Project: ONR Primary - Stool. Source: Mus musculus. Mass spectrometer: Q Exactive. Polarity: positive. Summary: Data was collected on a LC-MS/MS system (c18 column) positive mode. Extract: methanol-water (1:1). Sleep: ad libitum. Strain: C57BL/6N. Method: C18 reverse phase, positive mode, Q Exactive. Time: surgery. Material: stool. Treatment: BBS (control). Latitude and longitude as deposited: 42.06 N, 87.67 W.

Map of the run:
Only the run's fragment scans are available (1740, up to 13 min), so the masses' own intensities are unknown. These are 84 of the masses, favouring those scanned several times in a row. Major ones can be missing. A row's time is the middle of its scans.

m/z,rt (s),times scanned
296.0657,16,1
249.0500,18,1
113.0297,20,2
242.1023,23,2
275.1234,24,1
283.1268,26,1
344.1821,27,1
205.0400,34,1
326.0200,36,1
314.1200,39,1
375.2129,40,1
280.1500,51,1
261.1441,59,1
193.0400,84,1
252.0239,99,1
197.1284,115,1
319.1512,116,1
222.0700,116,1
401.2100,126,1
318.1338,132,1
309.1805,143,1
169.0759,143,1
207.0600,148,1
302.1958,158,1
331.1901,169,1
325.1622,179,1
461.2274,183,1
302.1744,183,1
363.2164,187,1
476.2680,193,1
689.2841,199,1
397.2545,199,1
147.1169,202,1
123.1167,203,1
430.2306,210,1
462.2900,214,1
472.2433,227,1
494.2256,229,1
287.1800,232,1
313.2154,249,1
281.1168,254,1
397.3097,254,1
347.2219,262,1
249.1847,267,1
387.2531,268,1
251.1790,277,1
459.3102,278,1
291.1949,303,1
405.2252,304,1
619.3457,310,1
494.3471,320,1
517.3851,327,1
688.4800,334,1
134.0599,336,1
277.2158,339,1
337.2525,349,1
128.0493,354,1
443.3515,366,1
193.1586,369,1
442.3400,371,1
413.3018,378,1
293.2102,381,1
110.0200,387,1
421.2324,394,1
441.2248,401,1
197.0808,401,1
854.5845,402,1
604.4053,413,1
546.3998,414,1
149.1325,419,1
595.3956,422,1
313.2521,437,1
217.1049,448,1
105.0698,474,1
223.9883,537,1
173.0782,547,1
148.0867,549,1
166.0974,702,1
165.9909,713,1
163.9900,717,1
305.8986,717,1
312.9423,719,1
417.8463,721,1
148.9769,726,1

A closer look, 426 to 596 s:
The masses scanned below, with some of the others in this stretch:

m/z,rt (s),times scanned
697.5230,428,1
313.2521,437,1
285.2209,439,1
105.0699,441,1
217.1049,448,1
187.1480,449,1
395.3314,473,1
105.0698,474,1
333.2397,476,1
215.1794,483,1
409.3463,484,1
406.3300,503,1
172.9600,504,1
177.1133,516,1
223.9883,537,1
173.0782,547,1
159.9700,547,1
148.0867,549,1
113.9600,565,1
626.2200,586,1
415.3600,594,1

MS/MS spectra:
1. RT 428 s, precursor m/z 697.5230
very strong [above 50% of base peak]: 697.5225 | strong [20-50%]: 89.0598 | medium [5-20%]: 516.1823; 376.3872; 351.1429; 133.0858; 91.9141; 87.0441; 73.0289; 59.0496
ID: By mass alone: 133.0858 C6H13O3+, 89.0598 C4H9O2+, 87.0441 C4H7O2+, 73.0289 C3H5O2+, 59.0496 C3H7O+. Tentative formulas, best first: C40H73O9+ 0.39.

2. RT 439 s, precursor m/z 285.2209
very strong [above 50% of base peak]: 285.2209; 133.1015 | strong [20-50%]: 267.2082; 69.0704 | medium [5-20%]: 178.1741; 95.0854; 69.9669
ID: Ion formula C20H29O+; adduct and structure open. (p = 0.98).
Peak formulas, by exact mass: 69.0704: C5H9+; 95.0854: C7H11+; 133.1015: C10H13+; 285.2209: C20H29O+ precursor
Ranked candidates for C20H28O [M+H]+: 17% CC1CC2=CC(=O)CCC2C2C(C)CC3(C)CCC=C3C12; 5% CC1=CCC2CC1C(c1ccc(C(C)C)cc1)OC2(C)C; 78% other

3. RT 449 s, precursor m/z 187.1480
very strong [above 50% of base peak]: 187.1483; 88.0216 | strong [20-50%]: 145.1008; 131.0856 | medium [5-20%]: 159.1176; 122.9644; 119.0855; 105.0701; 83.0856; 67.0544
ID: Ion formula C14H19+; adduct and structure open. (p = 1.00).
Peak formulas, by exact mass: 67.0544: C5H7+; 83.0856: C6H11+; 105.0701: C8H9+ loss of C6H10; 119.0855: C9H11+ loss of C5H8; 131.0856: C10H11+ loss of C4H8; 145.1008: C11H13+ loss of C3H6; 159.1176: C12H15+ loss of C2H4; 187.1483: C14H19+ precursor

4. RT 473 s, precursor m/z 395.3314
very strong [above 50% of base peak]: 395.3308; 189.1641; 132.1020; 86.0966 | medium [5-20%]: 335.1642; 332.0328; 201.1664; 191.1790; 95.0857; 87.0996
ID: By mass alone: 132.1020 C6H14NO2+, 95.0857 C7H11+, 86.0966 C5H12N+.

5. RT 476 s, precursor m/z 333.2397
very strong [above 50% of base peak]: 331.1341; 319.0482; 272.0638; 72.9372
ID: Ion formula C19H34NaO3+; adduct and structure open. Another ion of the same compound would help confirm this.

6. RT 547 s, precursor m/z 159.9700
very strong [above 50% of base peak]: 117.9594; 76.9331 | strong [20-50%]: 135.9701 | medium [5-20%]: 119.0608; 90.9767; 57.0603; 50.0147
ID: Reads as inorganic or metal-containing ion. (p = 0.80)

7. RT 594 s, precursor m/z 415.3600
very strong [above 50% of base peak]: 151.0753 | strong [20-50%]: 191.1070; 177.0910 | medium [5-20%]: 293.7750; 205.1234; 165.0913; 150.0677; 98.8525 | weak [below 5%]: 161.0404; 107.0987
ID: By mass alone: 165.0913 C10H13O2+. Tentative formulas, best first: C25H51O2S+ 0.12.

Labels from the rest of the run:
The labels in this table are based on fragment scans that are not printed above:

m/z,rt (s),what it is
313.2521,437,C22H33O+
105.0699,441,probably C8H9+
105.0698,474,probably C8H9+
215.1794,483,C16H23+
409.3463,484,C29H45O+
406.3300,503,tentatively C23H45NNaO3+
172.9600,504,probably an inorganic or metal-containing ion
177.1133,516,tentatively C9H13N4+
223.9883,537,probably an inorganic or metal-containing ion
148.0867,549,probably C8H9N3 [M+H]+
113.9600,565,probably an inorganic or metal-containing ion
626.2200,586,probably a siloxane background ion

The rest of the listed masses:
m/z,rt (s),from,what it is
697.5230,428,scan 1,not assigned
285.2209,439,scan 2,C20H29O+
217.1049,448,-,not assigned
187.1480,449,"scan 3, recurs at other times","C14H19+ (perhaps background, or a peak's tail)"
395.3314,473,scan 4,not assigned
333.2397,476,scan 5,probably C19H34NaO3+
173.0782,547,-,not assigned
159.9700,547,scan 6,probably an inorganic or metal-containing ion
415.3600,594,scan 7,not assigned